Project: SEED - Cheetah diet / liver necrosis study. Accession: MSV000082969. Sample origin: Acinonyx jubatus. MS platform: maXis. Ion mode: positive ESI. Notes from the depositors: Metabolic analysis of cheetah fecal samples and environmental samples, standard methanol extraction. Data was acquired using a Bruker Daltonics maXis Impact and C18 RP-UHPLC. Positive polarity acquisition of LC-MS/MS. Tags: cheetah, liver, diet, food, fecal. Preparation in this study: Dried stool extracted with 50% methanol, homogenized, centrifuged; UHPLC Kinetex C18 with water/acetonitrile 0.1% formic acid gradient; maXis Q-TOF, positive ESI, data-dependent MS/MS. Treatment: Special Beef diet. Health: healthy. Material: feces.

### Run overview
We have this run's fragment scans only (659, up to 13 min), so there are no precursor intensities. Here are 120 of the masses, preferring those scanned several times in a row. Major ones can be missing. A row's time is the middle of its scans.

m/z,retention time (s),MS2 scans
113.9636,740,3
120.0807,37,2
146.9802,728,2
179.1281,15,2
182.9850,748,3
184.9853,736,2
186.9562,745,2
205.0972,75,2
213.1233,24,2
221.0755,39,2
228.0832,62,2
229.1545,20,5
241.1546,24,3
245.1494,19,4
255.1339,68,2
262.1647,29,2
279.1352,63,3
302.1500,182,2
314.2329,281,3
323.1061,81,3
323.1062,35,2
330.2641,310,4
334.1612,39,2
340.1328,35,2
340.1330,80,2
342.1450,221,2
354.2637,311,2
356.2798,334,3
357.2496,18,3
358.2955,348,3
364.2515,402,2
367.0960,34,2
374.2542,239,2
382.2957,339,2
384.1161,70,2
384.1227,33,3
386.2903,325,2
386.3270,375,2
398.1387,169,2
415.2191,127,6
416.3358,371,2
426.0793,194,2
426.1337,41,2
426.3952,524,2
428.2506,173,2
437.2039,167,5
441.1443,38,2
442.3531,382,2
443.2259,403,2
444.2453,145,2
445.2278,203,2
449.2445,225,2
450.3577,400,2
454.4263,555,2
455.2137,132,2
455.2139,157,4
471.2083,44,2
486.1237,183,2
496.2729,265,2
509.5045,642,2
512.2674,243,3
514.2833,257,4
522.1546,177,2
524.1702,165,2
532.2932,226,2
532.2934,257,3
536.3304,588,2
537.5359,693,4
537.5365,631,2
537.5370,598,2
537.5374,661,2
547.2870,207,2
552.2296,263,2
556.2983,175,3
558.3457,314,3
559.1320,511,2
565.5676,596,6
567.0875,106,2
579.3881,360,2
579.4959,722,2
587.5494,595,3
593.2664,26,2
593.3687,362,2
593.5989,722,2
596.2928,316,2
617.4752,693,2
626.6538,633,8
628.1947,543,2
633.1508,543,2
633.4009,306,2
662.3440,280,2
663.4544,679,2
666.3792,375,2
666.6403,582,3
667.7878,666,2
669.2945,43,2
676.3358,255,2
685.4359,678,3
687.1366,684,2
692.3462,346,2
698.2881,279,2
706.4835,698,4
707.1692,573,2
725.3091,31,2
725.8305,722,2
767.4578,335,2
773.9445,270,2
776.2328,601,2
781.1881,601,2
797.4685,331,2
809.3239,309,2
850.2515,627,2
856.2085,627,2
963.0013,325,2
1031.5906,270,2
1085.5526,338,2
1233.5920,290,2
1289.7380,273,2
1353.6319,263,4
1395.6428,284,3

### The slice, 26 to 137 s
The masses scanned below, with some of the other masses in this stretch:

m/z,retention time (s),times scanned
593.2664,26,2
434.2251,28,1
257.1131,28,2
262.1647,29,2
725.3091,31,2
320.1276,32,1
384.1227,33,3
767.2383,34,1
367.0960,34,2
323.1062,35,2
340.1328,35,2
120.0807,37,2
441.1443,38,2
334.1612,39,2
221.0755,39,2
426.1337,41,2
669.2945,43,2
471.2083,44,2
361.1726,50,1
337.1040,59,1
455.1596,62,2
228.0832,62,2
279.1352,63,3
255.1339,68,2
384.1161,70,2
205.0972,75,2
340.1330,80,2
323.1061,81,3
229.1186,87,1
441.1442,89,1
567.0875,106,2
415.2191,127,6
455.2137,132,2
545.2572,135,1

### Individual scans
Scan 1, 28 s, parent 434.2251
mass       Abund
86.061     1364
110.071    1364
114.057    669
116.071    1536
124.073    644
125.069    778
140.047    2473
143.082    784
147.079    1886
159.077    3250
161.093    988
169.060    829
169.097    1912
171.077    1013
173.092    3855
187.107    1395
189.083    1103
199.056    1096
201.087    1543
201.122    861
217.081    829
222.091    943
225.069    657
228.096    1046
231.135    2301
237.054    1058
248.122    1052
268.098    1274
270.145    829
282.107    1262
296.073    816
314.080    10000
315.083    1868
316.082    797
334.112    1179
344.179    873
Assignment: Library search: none. Formula: undetermined. Fragments with one fitting formula: 171.077 C7H11N2O3+, 169.097 C8H13N2O2+, 169.060 C7H9N2O3+, 159.077 C6H11N2O3+, 143.082 C6H11N2O2+, 116.071 C5H10NO2+, 110.071 C5H8N3+.

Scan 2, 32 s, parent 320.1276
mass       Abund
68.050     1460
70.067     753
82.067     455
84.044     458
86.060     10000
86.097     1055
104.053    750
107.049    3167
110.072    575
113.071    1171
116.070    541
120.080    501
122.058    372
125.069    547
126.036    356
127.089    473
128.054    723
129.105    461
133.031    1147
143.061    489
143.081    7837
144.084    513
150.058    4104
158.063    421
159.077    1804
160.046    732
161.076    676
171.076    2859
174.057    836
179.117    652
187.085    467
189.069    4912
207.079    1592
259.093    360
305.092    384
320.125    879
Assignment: C12H22N3O5S+; most likely C12H21N3O5S as [M+H]+. No structure assigned. (p = 0.95).
Peak assignments:
  320.125 = C12H22N3O5S+ (precursor)
  189.069 = C7H13N2O2S+
  171.076 = C7H11N2O3+
  159.077 = C6H11N2O3+
  158.063 = C7H12NOS+
  150.058 = C5H12NO2S+
  143.081 = C6H11N2O2+
  143.061 = C9H7N2+
  128.054 = C6H10NS+
  120.080 = C8H10N+
  116.070 = C5H10NO2+
  113.071 = C5H9N2O+
  107.049 = C7H7O+
  104.053 = C4H10NS+
  86.097 = C5H12N+
  86.060 = C4H8NO+
  84.044 = C4H6NO+
  68.050 = C4H6N+
Chance of each structure for C12H21N3O5S [M+H]+:
  CSCCC(NC(=O)CNC(=O)C1CC(O)CN1)C(=O)O (in silico), p=19%
  not listed, p=81%

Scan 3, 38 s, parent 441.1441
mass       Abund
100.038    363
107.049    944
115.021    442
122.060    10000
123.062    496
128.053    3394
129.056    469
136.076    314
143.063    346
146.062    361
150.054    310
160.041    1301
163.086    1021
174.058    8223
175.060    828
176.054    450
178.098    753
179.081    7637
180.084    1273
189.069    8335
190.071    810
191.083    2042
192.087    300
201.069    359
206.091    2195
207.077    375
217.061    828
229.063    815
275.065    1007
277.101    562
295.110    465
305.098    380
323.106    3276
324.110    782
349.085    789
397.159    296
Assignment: C18H25N4O7S+; most likely C18H24N4O7S as [M+H]+. No structure assigned. (p = 0.91). Likely class: Carboxylic acids and derivatives.
Peak assignments:
  349.085 = C16H17N2O5S+ loss of C2H8N2O2
  323.106 = C15H19N2O4S+
  295.110 = C14H19N2O3S+
  277.101 = C14H17N2O2S+
  229.063 = C9H13N2O3S+
  217.061 = C11H9N2O3+
  206.091 = C10H12N3O2+
  179.081 = C9H11N2O2+
  178.098 = C9H12N3O+
  174.058 = C7H12NO2S+
  163.086 = C9H11N2O+
  128.053 = C6H10NS+
  122.060 = C7H8NO+
  115.021 = C5H7OS+
  107.049 = C7H7O+

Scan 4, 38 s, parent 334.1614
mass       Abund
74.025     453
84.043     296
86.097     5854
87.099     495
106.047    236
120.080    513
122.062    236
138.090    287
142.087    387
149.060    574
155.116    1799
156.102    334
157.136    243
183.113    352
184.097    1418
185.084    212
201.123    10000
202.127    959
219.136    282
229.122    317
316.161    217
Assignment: C13H24N3O7+; most likely C13H23N3O7 as [M+H]+. No structure assigned. (p = 0.96).
Peak assignments:
  201.123 = C9H17N2O3+
  184.097 = C9H14NO3+
  149.060 = C9H9O2+
  120.080 = C8H10N+
  86.097 = C5H12N+

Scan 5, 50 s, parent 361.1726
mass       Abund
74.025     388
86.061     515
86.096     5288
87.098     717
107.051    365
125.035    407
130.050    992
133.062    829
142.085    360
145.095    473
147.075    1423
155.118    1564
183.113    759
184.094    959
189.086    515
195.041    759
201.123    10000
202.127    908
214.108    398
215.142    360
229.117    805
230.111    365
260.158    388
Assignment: Best ion formula, uncertain: C14H25N4O7+. This scan alone may not settle the call. (p = 0.69).
Peak assignments:
  201.123 = C9H17N2O3+
  189.086 = C7H13N2O4+
  183.113 = C9H15N2O2+
  155.118 = C8H15N2O+
  130.050 = C5H8NO3+
  125.035 = C5H5N2O2+
  86.096 = C5H12N+
  86.061 = C4H8NO+
Chance of each structure for C14H24N4O7 [M+H]+:
  Asp-Leu-Asn, CC(C)CC(NC(=O)C(N)CC(=O)O)C(=O)NC(CC(N)=O)C(=O)O, p=10%
  not listed, p=90%

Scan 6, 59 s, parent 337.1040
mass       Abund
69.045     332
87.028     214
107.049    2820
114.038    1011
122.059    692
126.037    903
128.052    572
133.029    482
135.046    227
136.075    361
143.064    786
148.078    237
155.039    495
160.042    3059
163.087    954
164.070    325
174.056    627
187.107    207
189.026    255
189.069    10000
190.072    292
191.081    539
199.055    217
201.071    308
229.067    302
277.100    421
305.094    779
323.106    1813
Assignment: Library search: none. Ranked ion formulas (unconfirmed): C16H21N2O2S2+ 0.34.

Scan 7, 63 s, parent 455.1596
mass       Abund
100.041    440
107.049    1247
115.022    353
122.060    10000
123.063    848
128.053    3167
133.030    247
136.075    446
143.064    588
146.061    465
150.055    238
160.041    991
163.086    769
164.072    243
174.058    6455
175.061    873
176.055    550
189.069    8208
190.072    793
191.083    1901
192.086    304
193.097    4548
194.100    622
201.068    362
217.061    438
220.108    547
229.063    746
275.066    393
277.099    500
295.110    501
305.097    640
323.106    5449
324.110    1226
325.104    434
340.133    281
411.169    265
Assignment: C19H27N4O7S+; most likely C19H26N4O7S as [M+H]+. No structure assigned. (p = 0.82). Likely class: Carboxylic acids and derivatives.
Peak assignments:
  325.104 = C14H17N2O7+
  323.106 = C15H19N2O4S+
  305.097 = C15H17N2O3S+
  295.110 = C14H19N2O3S+
  277.099 = C14H17N2O2S+
  229.063 = C9H13N2O3S+
  220.108 = C11H14N3O2+
  193.097 = C10H13N2O2+
  176.055 = C6H10NO5+
  174.058 = C7H12NO2S+
  163.086 = C9H11N2O+
  143.064 = C6H11N2S+
  136.075 = C8H10NO+
  128.053 = C6H10NS+
  122.060 = C7H8NO+
  107.049 = C7H7O+
Chance of each structure for C19H26N4O7S [M+H]+:
  CC(N)C(=O)NC(C(=O)NC(C(=O)O)C1NC(C(=O)O)C(C)(C)S1)c1ccc(O)cc1 (in silico), p=10%
  not listed, p=90%

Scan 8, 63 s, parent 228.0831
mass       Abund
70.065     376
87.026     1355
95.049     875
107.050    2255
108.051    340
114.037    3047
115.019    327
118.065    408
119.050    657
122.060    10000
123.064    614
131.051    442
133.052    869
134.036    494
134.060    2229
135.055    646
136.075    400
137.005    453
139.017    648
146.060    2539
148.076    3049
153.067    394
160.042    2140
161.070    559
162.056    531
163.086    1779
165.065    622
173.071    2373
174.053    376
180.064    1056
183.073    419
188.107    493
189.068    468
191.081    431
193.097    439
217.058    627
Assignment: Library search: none. Formula: undetermined.

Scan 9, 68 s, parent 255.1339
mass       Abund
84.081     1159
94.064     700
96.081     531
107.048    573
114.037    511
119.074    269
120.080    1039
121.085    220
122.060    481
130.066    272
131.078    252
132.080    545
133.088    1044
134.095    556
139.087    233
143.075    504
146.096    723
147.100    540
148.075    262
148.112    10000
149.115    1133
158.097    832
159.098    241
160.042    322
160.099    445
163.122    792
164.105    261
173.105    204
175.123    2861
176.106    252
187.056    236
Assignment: C12H19N2O4+; most likely C12H18N2O4 as [M+H]+. No structure assigned. (p = 0.89).
Peak assignments:
  175.123 = C11H15N2+ loss of CH4O4
  163.122 = C10H15N2+ loss of C2H4O4
  158.097 = C11H12N+
  148.112 = C10H14N+
  146.096 = C10H12N+
  133.088 = C9H11N+•
  132.080 = C9H10N+
  122.060 = C7H8NO+
  120.080 = C8H10N+
  107.048 = C7H7O+
  96.081 = C6H10N+
  94.064 = C6H8N+
  84.081 = C5H10N+

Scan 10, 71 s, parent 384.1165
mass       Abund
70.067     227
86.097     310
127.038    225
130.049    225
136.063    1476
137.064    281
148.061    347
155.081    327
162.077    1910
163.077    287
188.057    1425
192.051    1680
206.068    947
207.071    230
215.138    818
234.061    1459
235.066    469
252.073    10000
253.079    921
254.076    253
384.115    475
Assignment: Level 2: S-N6-succinyladenosine | C14H17N5O8 | [M+H]+ | c1(NC(CC(=O)O)C(=O)O)ncnc2c1ncn2C1OC(CO)C(O)C1O.
Peak assignments:
  384.115 = C14H18N5O8+ (precursor)
  252.073 = C9H10N5O4+ from *n1cnc2c(NC(CC(=O)O)C(=O)O)ncnc21
  234.061 = C8H12NO7+
  206.068 = C8H8N5O2+
  192.051 = C7H6N5O2+
  188.057 = C8H6N5O+
  148.061 = C5H10NO4+
  136.063 = C7H8N2O+•

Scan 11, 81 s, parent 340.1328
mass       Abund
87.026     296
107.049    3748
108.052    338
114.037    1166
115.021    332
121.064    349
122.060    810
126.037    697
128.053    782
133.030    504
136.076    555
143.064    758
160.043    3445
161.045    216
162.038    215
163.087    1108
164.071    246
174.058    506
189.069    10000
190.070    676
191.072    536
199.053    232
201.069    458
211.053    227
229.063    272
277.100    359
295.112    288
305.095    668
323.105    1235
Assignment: [M+H]+ of C15H21N3O4S; best candidate, uncertain: CC1(C)SC(CNC(=O)C(N)c2ccc(O)cc2)NC1C(=O)O. (p = 0.63).
Peak assignments:
  323.105 = C15H19N2O4S+ loss of NH3
  305.095 = C15H17N2O3S+ loss of H2O + NH3
  201.069 = C8H13N2O2S+
  189.069 = C7H13N2O2S+
  174.058 = C7H12NO2S+
  163.087 = C9H11N2O+
  160.043 = C6H10NO2S+
  143.064 = C6H11N2S+
  136.076 = C8H10NO+
  128.053 = C6H10NS+
  126.037 = C6H8NS+
  122.060 = C7H8NO+
  114.037 = C5H8NS+
  107.049 = C7H7O+
Chance of each structure for C15H21N3O4S [M+H]+:
  CC1(C)SC(CNC(=O)C(N)c2ccc(O)cc2)NC1C(=O)O, p=63%
  not listed, p=37%

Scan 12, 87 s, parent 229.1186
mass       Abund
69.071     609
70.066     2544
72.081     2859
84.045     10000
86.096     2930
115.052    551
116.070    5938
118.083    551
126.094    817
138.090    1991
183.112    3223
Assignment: C10H17N2O4+; most likely C10H16N2O4 as [M+H]+. No structure assigned. (p = 0.89). Likely class: Carboxylic acids and derivatives.
Peak assignments:
  183.112 = C9H15N2O2+ loss of CH2O2
  116.070 = C5H10NO2+
  86.096 = C5H12N+
  84.045 = C4H6NO+
  72.081 = C4H10N+
  70.066 = C4H8N+
  69.071 = C5H9+
Chance of each structure for C10H16N2O4 [M+H]+:
  Pyroglutamylvaline, CC(C)C(NC(=O)C1CCC(=O)N1)C(=O)O, p=24%
  Hydroxyprolyl-Proline, O=C(O)C1CCCN1C(=O)C1CC(O)CN1, p=3%
  CC(C)C(N)C(=O)N1C(=O)CCC1C(=O)O, p=3%
  not listed, p=70%

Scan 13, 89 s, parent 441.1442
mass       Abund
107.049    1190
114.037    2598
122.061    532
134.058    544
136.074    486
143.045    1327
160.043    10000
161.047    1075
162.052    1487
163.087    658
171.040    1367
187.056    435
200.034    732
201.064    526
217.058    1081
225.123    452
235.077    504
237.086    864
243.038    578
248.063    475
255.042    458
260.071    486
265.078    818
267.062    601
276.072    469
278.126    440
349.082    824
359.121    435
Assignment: Best ion formula, uncertain: C18H25N4O7S+. (p = 0.89).
Peak assignments:
  349.082 = C11H17N4O7S+ loss of C7H8
  267.062 = C11H11N2O6+
  265.078 = C7H13N4O7+
  237.086 = C11H13N2O4+
  225.123 = C11H17N2O3+
  217.058 = C8H11NO6+•
  187.056 = C3H11N2O7+
  171.040 = C6H7N2O4+
  163.087 = C9H11N2O+
  160.043 = C6H10NO2S+
  143.045 = C5H7N2O3+
  114.037 = C5H8NS+
  107.049 = C7H7O+
Chance of each structure:
  CC1(C)SC(C(NC(=O)C(N)c2ccc(O)cc2)C(=O)NCC(=O)O)NC1C(=O)O as [M+H]+ (in silico), p=6%
  CC1(C)SC2C(NC(=O)C(NCC(=O)O)c3ccc(O)cc3)C(=O)N2C1C(=O)O as [M+NH4]+ (in silico), p=5%
  CC1(C)SC2C(NC(=O)C(NC(=O)CO)c3ccc(O)cc3)C(=O)N2C1C(=O)O as [M+NH4]+ (in silico), p=3%
  not listed, p=86%

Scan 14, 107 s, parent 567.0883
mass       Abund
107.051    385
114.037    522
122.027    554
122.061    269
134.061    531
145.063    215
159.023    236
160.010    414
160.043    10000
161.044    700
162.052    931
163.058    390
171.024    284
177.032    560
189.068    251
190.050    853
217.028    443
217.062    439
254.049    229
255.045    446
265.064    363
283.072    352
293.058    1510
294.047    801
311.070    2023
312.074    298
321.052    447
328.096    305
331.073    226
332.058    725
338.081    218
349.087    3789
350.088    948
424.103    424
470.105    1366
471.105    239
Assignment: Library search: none. Ranked ion formulas (unconfirmed): C27H23N2O8S2+ 0.12.

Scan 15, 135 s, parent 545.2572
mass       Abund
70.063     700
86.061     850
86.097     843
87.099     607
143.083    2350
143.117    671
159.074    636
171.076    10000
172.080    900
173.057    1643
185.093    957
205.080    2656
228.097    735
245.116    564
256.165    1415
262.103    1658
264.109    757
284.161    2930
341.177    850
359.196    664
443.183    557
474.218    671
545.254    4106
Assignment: C22H37N6O10+; most likely C22H36N6O10 as [M+H]+. No structure assigned. (p = 0.92). Likely class: Polypeptides.
Peak assignments:
  545.254 = C22H37N6O10+ (precursor)
  474.218 = C19H32N5O9+ loss of C3H5NO
  359.196 = C20H27N2O4+
  341.177 = C10H25N6O7+
  262.103 = C9H16N3O6+
  256.165 = C12H22N3O3+
  228.097 = C9H14N3O4+
  185.093 = C8H13N2O3+
  171.076 = C7H11N2O3+
  143.117 = C7H15N2O+
  86.097 = C5H12N+
  86.061 = C4H8NO+

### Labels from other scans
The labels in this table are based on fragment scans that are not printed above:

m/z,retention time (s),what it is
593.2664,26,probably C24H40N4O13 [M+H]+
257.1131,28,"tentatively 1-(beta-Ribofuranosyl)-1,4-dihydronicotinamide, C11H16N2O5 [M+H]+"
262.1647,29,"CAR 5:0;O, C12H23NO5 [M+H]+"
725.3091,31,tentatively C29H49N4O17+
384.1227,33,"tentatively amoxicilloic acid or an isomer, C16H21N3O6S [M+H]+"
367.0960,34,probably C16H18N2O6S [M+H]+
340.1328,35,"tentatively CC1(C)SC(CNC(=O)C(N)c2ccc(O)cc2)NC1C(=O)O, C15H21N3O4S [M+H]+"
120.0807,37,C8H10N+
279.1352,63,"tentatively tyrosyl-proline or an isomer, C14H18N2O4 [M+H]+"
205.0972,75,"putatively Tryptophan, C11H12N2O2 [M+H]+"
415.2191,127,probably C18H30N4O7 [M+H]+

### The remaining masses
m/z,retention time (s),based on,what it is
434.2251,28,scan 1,no label
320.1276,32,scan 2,probably C12H21N3O5S [M+H]+
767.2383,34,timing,probably [2M+H]+ of the molecule that gives 384.1227 (tentatively amoxicilloic acid or an isomer)
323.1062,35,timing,probably [M+H-NH3]+ of the molecule that gives 340.1328 (tentatively CC1(C)SC(CNC(=O)C(N)c2ccc(O)cc2)NC1C(=O)O)
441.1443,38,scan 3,probably C18H24N4O7S [M+H]+
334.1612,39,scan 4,probably C13H23N3O7 [M+H]+
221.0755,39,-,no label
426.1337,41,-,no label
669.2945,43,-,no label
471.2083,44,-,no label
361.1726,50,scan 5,tentatively C14H25N4O7+
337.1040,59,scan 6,no label
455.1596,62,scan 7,probably C19H26N4O7S [M+H]+
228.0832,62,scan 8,no label
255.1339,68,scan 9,probably C12H18N2O4 [M+H]+
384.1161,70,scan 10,"putatively S-N6-succinyladenosine, C14H17N5O8 [M+H]+"
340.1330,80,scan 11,"tentatively CC1(C)SC(CNC(=O)C(N)c2ccc(O)cc2)NC1C(=O)O, C15H21N3O4S [M+H]+"
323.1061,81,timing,probably [M+H-NH3]+ of the molecule that gives 340.1330 (tentatively CC1(C)SC(CNC(=O)C(N)c2ccc(O)cc2)NC1C(=O)O)
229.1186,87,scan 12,probably C10H16N2O4 [M+H]+
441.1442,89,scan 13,tentatively C18H25N4O7S+
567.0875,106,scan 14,no label
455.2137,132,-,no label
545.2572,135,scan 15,probably C22H36N6O10 [M+H]+

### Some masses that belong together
- At 33 s, 2 masses probably come from one molecule, tentatively amoxicilloic acid or an isomer (C16H21N3O6S): 384.1227 [M+H]+ and 767.2383 [2M+H]+.
- At 35 s, 2 masses probably come from one molecule, tentatively CC1(C)SC(CNC(=O)C(N)c2ccc(O)cc2)NC1C(=O)O (C15H21N3O4S): 340.1328 [M+H]+ and 323.1062 [M+H-NH3]+.
- At 80 s, 2 masses probably come from one molecule, tentatively CC1(C)SC(CNC(=O)C(N)c2ccc(O)cc2)NC1C(=O)O (C15H21N3O4S): 340.1330 [M+H]+ and 323.1061 [M+H-NH3]+.